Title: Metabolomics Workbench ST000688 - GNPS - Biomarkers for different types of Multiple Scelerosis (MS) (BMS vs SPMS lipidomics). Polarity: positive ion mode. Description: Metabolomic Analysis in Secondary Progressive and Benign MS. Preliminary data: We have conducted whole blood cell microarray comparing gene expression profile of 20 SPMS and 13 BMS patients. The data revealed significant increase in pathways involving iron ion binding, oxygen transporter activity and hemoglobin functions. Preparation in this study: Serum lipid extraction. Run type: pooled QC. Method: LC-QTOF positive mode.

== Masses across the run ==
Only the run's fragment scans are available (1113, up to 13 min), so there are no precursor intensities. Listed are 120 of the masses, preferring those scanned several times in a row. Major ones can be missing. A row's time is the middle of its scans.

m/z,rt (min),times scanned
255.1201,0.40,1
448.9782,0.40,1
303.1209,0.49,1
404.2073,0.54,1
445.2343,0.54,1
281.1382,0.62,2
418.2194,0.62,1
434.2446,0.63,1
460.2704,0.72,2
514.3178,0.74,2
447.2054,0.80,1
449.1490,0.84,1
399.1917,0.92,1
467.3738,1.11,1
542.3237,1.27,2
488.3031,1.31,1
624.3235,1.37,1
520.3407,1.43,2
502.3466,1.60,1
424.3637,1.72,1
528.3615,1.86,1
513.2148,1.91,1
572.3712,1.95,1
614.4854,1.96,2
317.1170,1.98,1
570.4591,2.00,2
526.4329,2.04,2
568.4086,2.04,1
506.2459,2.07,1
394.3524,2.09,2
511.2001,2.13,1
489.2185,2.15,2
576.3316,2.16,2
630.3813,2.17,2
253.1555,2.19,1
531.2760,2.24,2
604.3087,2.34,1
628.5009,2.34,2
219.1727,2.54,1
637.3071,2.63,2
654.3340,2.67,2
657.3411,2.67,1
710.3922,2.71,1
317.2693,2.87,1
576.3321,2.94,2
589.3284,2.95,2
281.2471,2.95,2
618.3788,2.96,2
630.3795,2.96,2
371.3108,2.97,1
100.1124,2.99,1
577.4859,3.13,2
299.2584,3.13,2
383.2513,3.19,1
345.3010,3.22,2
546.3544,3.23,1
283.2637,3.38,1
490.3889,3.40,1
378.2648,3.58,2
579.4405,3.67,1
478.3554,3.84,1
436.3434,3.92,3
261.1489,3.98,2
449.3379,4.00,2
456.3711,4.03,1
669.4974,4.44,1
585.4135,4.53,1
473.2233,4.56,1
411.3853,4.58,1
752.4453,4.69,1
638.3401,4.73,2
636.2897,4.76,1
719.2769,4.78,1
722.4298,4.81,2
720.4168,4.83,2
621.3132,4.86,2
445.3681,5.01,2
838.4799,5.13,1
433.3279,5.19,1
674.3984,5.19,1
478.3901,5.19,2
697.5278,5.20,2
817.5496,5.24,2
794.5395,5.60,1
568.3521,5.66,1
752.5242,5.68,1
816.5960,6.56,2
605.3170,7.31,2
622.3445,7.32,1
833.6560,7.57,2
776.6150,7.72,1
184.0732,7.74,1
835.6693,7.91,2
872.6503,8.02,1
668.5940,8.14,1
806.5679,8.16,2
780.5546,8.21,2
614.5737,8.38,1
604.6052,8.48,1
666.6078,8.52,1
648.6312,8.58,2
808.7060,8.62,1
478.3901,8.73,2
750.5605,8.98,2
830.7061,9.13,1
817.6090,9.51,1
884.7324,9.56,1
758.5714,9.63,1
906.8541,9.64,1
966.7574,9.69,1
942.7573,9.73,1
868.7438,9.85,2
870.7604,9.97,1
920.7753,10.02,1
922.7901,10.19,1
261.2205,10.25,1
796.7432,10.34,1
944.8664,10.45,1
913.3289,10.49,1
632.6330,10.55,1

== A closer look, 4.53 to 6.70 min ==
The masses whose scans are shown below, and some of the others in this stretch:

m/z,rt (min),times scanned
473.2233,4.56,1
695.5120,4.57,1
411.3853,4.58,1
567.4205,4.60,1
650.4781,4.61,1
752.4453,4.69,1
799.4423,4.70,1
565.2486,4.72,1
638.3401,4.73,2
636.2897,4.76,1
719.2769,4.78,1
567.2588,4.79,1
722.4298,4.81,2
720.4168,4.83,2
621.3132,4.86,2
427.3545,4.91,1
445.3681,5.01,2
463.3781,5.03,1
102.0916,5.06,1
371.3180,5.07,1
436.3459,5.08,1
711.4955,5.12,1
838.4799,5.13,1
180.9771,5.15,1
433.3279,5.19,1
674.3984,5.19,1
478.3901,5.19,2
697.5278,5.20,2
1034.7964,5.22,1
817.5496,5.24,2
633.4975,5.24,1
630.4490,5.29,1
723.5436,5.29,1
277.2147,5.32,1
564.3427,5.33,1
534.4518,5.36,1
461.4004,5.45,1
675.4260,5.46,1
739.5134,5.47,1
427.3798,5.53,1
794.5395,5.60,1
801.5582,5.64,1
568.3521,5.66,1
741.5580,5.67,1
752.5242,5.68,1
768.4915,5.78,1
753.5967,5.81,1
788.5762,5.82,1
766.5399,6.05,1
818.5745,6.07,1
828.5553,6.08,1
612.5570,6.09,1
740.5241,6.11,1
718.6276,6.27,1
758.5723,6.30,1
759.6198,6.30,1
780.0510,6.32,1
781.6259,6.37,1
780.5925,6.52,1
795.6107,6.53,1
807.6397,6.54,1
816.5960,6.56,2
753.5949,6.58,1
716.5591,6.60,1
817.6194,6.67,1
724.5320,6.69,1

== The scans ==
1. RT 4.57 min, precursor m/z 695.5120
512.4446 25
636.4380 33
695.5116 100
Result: Ion C37H73N2NaO6P+, likely [M+Na]+ of C37H73N2O6P; structure open. Likely class: Sphingolipids.
Peak assignments: 695.5116 = C37H73N2NaO6P+ precursor | 636.4380 = C34H64NNaO6P+ (C3H9N lost)

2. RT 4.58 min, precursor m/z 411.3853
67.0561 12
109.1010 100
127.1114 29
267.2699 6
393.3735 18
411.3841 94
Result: Ion formula C26H51O3+; adduct and structure open. Likely class: Fatty Acyls.
Peak assignments: 411.3841 = C26H51O3+ precursor | 393.3735 = C26H49O2+ (H2O lost) | 267.2699 = C18H35O+ (C8H16O2 lost) | 127.1114 = C8H15O+ | 109.1010 = C8H13+

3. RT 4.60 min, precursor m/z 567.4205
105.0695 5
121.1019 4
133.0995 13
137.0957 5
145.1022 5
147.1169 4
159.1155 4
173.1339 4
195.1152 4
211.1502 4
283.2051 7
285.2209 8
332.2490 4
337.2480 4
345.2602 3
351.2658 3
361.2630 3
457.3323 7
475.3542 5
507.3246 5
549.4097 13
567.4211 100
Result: Precursor loses H2O to 549.4097. By mass alone: 147.1169 C11H15+, 121.1019 C9H13+, 105.0695 C8H9+. Formula candidates: C32H59N2O4S+ 0.10. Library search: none.

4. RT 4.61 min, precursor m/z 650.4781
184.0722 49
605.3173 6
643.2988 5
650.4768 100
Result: phosphatidylcholine; PC 26:0; C34H68NO8P; [M+H]+.
Peak assignments: 650.4768 = C34H69NO8P+ precursor | 184.0722 = C5H15NO4P+

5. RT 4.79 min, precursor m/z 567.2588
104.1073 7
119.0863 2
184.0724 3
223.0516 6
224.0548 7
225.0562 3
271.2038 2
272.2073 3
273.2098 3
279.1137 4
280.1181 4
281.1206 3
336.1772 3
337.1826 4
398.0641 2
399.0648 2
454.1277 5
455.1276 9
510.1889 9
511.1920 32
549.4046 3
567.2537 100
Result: Precursor loses C4H8 to 511.1920. By mass alone: 104.1073 C5H14NO+. Often a marker: 104.1073 (choline); isomers are possible. Formula: undetermined. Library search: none.

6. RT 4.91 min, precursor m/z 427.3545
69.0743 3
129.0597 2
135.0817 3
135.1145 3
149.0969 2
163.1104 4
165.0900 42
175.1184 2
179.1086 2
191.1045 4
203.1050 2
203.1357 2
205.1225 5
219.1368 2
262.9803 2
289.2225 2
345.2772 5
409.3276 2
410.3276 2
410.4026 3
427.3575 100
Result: Ion formula probably C29H47O2+. This ion alone may not settle the call.
Peak assignments: 427.3575 = C29H47O2+ precursor | 345.2772 = C23H37O2+ (C6H10 lost) | 219.1368 = C14H19O2+ | 205.1225 = C13H17O2+ | 203.1050 = C13H15O2+ | 191.1045 = C12H15O2+ | 165.0900 = C10H13O2+ | 163.1104 = C11H15O+ | 149.0969 = C10H13O+

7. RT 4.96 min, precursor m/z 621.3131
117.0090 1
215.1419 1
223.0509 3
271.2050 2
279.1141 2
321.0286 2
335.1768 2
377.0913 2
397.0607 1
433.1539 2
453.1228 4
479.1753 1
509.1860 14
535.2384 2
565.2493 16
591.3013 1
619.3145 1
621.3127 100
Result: Ion formula probably C33H51O7P2+.
Peak assignments: 621.3127 = C33H51O7P2+ precursor | 591.3013 = C32H49O6P2+ (CH2O lost) | 565.2493 = C29H43O7P2+ (C4H8 lost) | 535.2384 = C28H41O6P2+ (C5H10O lost) | 509.1860 = C25H35O7P2+ (C8H16 lost) | 479.1753 = C24H33O6P2+ (C9H18O lost) | 453.1228 = C21H27O7P2+ (C12H24 lost) | 433.1539 = C19H31O7P2+ (C14H20 lost) | 397.0607 = C17H19O7P2+ | 377.0913 = C15H23O7P2+ | 271.2050 = C19H27O+ | 215.1419 = C15H19O+
Structure candidates for C33H50O7P2 [M+H]+, most likely first: 39% CC(C)(C)c1ccc(OP2OCC3(CO2)COP(=O)(Oc2ccc(C(C)(C)C)cc2C(C)(C)C)OC3)c(C(C)(C)C)c1 | 61% something else

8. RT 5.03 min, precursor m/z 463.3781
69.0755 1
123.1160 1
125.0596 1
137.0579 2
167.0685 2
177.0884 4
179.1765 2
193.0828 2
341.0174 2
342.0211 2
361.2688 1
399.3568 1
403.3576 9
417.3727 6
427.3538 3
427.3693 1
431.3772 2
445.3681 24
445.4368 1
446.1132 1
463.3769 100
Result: Ion C29H51O4+, likely [M+H]+ of C29H50O4; structure open.
Peak assignments: 463.3769 = C29H51O4+ precursor | 445.3681 = C29H49O3+ (H2O lost) | 427.3538 = C29H47O2+ (2 H2O lost) | 417.3727 = C28H49O2+ (CH2O2 lost) | 403.3576 = C27H47O2+ (C2H4O2 lost) | 167.0685 = C9H11O3+ | 137.0579 = C8H9O2+ | 125.0596 = C7H9O2+ | 123.1160 = C9H15+
Structure candidates for C29H50O4 [M+H]+, most likely first: 12% CC1=C(C)C(=O)C2(CCC(C)(O)CCCC(C)CCCC(C)CCCC(C)C)OC2(C)C1=O | 11% Alpha-Tocospiro A, CC(=O)C1(O)C(C)=C(C)C(=O)C12CCC(C)(CCCC(C)CCCC(C)CCCC(C)C)O2 | 11% CC1=C(CCC(C)(O)CCCC(C)CCCC(C)CCCC(C)C)C(=O)C2(C)OC2(C)C1=O | 5% CC(=O)C12OC(C)(CCCC(C)CCCC(C)CCCC(C)C)CCC1(O)C(=O)C(C)=C2C | 3% CC1=C2CCC(C)(CCCC(C)CCCC(C)CCCC(C)C)OC23OC3(C)C(C)(O)C1=O | 58% something else

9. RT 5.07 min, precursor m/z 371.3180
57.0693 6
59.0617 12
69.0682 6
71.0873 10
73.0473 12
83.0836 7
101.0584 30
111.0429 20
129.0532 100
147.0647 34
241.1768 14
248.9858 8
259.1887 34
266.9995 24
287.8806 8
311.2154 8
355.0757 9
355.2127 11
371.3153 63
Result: Ion C22H43O4+, likely [M+H]+ of C22H42O4; structure open. Likely class: Fatty Acyls.
Peak assignments: 371.3153 = C22H43O4+ precursor | 259.1887 = C14H27O4+ (C8H16 lost) | 147.0647 = C6H11O4+ | 129.0532 = C6H9O3+ | 111.0429 = C6H7O2+ | 101.0584 = C5H9O2+ | 69.0682 = C5H9+ | 57.0693 = C4H9+

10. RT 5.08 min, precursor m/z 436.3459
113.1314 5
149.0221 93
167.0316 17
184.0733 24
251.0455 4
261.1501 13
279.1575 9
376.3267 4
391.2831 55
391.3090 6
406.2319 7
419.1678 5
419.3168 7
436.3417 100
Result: Ion C26H46NO4+, likely [M+NH4]+ of C26H42O4; structure open. Likely class: Benzene and substituted derivatives.
Peak assignments: 436.3417 = C26H46NO4+ precursor | 419.3168 = C26H43O4+ (NH3 lost) | 391.2831 = C24H39O4+ (C2H7N lost) | 279.1575 = C16H23O4+ (C10H23N lost) | 149.0221 = C8H5O3+ | 113.1314 = C8H17+

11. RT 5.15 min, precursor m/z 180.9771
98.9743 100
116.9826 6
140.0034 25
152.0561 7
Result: Likely inorganic or metal-containing ion.

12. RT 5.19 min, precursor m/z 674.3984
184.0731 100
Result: Likely the lipid PS 28:3 (C34H60NO10P, [M+H]+).
Peak assignments: 184.0731 = C5H15NO4P+

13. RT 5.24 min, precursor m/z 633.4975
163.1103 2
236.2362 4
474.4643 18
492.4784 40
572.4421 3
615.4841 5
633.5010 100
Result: Likely the lipid PE-Cer 32:1;O2 (C34H69N2O6P, [M+H]+).
Peak assignments: 633.5010 = C34H70N2O6P+ precursor | 615.4841 = C34H68N2O5P+ (H2O lost) | 572.4421 = C32H63NO5P+ (C2H7NO lost) | 492.4784 = C32H62NO2+ (C2H8NO4P lost) | 474.4643 = C32H60NO+ | 236.2362 = C16H30N+ | 163.1103 = C11H15O+

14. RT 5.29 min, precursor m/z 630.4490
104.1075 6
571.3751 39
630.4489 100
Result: Likely the lipid PC O-24:0 (C32H66NO7P, [M+Na]+).
Peak assignments: 630.4489 = C32H66NNaO7P+ precursor | 571.3751 = C29H57NaO7P+ (C3H9N lost) | 104.1075 = C5H14NO+

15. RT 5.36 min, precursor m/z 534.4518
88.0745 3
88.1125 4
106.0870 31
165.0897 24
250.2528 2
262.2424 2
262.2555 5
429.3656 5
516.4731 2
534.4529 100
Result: By mass alone: 106.0870 C4H12NO2+, 88.1125 C5H14N+, 88.0745 C4H10NO+. Formula: undetermined. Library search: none.

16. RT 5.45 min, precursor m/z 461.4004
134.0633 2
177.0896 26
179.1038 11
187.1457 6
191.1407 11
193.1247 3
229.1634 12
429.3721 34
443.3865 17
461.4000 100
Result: Ion formula probably C30H53O3+.
Peak assignments: 461.4000 = C30H53O3+ precursor | 443.3865 = C30H51O2+ (H2O lost) | 429.3721 = C29H49O2+ (CH4O lost) | 177.0896 = C11H13O2+
Structure candidates for C30H52O3 [M+H]+, most likely first: 16% COC1CC=C(C)C2CCC3(C)C(C(C)CCCC(C)C)CCC3C2CC(CCO)C(=O)C1 | 11% COCc1c(C)c(C)c(O)c2c1OC(C)(CCCC(C)CCCC(C)CCCC(C)C)CC2 | 10% COC12OC(C)(CCCC(C)CCCC(C)CCCC(C)C)CCC1=C(C)C(=O)C(C)=C2C | 8% COC1(OC)CCC2(C)C(C1)C(=O)CC1C2CCC2(C)C(C(C)CCC(C)C(C)C)CCC12 | 55% something else

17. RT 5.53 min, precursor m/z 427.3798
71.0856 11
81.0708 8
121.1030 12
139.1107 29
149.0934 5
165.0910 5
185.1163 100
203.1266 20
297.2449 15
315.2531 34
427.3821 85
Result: Formula candidates: C26H51O4+ 0.81. If right, neutral C26H50O4, [M+H]+. Under C26H51O4+: fragment formulas: 315.2531 C18H35O4+, 203.1266 C10H19O4+, 185.1163 C10H17O3+, 165.0910 C10H13O2+, 139.1107 C9H15O+, 81.0708 C6H9+, 71.0856 C5H11+. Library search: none. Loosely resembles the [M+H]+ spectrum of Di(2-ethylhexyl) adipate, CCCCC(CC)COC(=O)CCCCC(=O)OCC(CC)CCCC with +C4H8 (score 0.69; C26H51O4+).

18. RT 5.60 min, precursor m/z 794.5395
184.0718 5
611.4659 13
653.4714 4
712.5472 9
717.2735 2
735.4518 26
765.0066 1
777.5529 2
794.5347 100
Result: Ion C42H78NNaO9P+, likely [M+Na]+ of C42H78NO9P; structure open. Likely class: Glycerophospholipids. A better scan would help confirm this.
Peak assignments: 794.5347 = C42H78NNaO9P+ precursor | 735.4518 = C39H69NaO9P+ (C3H9N lost) | 712.5472 = C42H75NNaO6+ (H3O3P lost)

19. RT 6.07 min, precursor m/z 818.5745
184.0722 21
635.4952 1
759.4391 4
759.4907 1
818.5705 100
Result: Ion formula probably C45H82NNaO8P+.
Peak assignments: 818.5705 = C45H82NNaO8P+ precursor | 759.4907 = C42H73NaO8P+ (C3H9N lost)

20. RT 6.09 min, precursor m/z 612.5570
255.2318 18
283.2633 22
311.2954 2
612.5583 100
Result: Formula candidates: C37H74NO5+ 0.78. Under C37H74NO5+: fragments: 311.2954 C20H39O2+, 283.2633 C18H35O2+, 255.2318 C16H31O2+. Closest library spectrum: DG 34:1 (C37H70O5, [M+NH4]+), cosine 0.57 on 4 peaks; too weak to name it.

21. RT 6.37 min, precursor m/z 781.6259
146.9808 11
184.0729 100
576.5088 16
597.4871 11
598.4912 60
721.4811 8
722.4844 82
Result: Likely the lipid SM 40:4;O2 (C45H85N2O6P, [M+H]+). A better scan would help confirm this.
Peak assignments: 598.4912 = C35H69NO4P+ (C10H17NO2 lost) | 576.5088 = C33H71NO4P+ | 184.0729 = C5H15NO4P+

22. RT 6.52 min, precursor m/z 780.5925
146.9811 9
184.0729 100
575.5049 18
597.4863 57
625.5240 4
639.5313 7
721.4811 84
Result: Ion formula probably C45H83NO7P+.
Peak assignments: 575.5049 = C37H67O4+ | 184.0729 = C5H15NO4P+

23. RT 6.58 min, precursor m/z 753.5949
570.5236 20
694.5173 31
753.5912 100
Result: Likely the lipid SM 36:1;O2 (C41H83N2O6P, [M+Na]+).
Peak assignments: 753.5912 = C41H83N2NaO6P+ precursor | 694.5173 = C38H74NNaO6P+ (C3H9N lost)

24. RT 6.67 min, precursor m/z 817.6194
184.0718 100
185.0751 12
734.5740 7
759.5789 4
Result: Ion formula probably C46H87N2NaO6P+. This ion alone may not settle the call.

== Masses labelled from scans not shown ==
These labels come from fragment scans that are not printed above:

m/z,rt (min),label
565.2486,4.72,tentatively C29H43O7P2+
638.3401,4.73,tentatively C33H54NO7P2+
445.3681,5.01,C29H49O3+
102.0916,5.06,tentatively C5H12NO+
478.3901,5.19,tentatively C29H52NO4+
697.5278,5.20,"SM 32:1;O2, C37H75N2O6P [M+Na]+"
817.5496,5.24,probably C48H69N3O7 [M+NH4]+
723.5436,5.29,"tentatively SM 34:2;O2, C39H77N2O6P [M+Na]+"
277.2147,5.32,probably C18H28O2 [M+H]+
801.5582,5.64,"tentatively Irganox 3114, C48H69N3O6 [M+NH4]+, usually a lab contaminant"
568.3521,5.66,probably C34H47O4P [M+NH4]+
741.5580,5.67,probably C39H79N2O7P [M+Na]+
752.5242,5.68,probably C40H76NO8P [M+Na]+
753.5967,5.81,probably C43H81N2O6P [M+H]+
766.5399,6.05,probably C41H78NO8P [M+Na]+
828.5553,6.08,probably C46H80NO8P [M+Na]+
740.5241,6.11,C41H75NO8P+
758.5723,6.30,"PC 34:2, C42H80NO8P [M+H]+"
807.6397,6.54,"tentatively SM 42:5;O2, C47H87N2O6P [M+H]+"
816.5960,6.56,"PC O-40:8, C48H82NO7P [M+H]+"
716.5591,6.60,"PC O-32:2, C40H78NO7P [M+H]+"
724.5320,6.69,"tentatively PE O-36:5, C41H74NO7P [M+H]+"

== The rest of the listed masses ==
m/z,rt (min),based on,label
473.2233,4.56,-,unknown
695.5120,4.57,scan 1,probably C37H73N2O6P [M+Na]+
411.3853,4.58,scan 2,C26H51O3+
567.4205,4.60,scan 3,unknown
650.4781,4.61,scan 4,"PC 26:0, C34H68NO8P [M+H]+"
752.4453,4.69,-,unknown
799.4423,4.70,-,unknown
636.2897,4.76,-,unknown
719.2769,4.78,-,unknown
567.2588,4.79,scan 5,unknown
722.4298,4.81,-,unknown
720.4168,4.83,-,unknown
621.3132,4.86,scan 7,tentatively C33H51O7P2+
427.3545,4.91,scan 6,tentatively C29H47O2+
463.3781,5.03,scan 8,probably C29H50O4 [M+H]+
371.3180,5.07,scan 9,probably C22H42O4 [M+H]+
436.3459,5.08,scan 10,probably C26H42O4 [M+NH4]+
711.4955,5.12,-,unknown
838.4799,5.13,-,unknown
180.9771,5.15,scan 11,probably an inorganic or metal-containing ion
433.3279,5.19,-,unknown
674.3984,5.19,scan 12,"likely PS 28:3, C34H60NO10P [M+H]+"
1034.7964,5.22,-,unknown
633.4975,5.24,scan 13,"likely PE-Cer 32:1;O2, C34H69N2O6P [M+H]+"
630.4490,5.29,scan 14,"likely PC O-24:0, C32H66NO7P [M+Na]+"
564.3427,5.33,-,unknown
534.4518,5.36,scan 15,unknown
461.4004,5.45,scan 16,tentatively C30H53O3+
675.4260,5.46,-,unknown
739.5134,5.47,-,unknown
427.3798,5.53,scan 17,unknown
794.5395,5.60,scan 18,probably C42H78NO9P [M+Na]+
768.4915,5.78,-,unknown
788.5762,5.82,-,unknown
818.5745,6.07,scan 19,tentatively C45H82NNaO8P+
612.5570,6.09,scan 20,unknown
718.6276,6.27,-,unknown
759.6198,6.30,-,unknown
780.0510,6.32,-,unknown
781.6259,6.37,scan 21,"likely SM 40:4;O2, C45H85N2O6P [M+H]+"
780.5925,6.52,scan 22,tentatively C45H83NO7P+
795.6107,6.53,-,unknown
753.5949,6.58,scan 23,"likely SM 36:1;O2, C41H83N2O6P [M+Na]+"
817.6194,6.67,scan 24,tentatively C46H87N2NaO6P+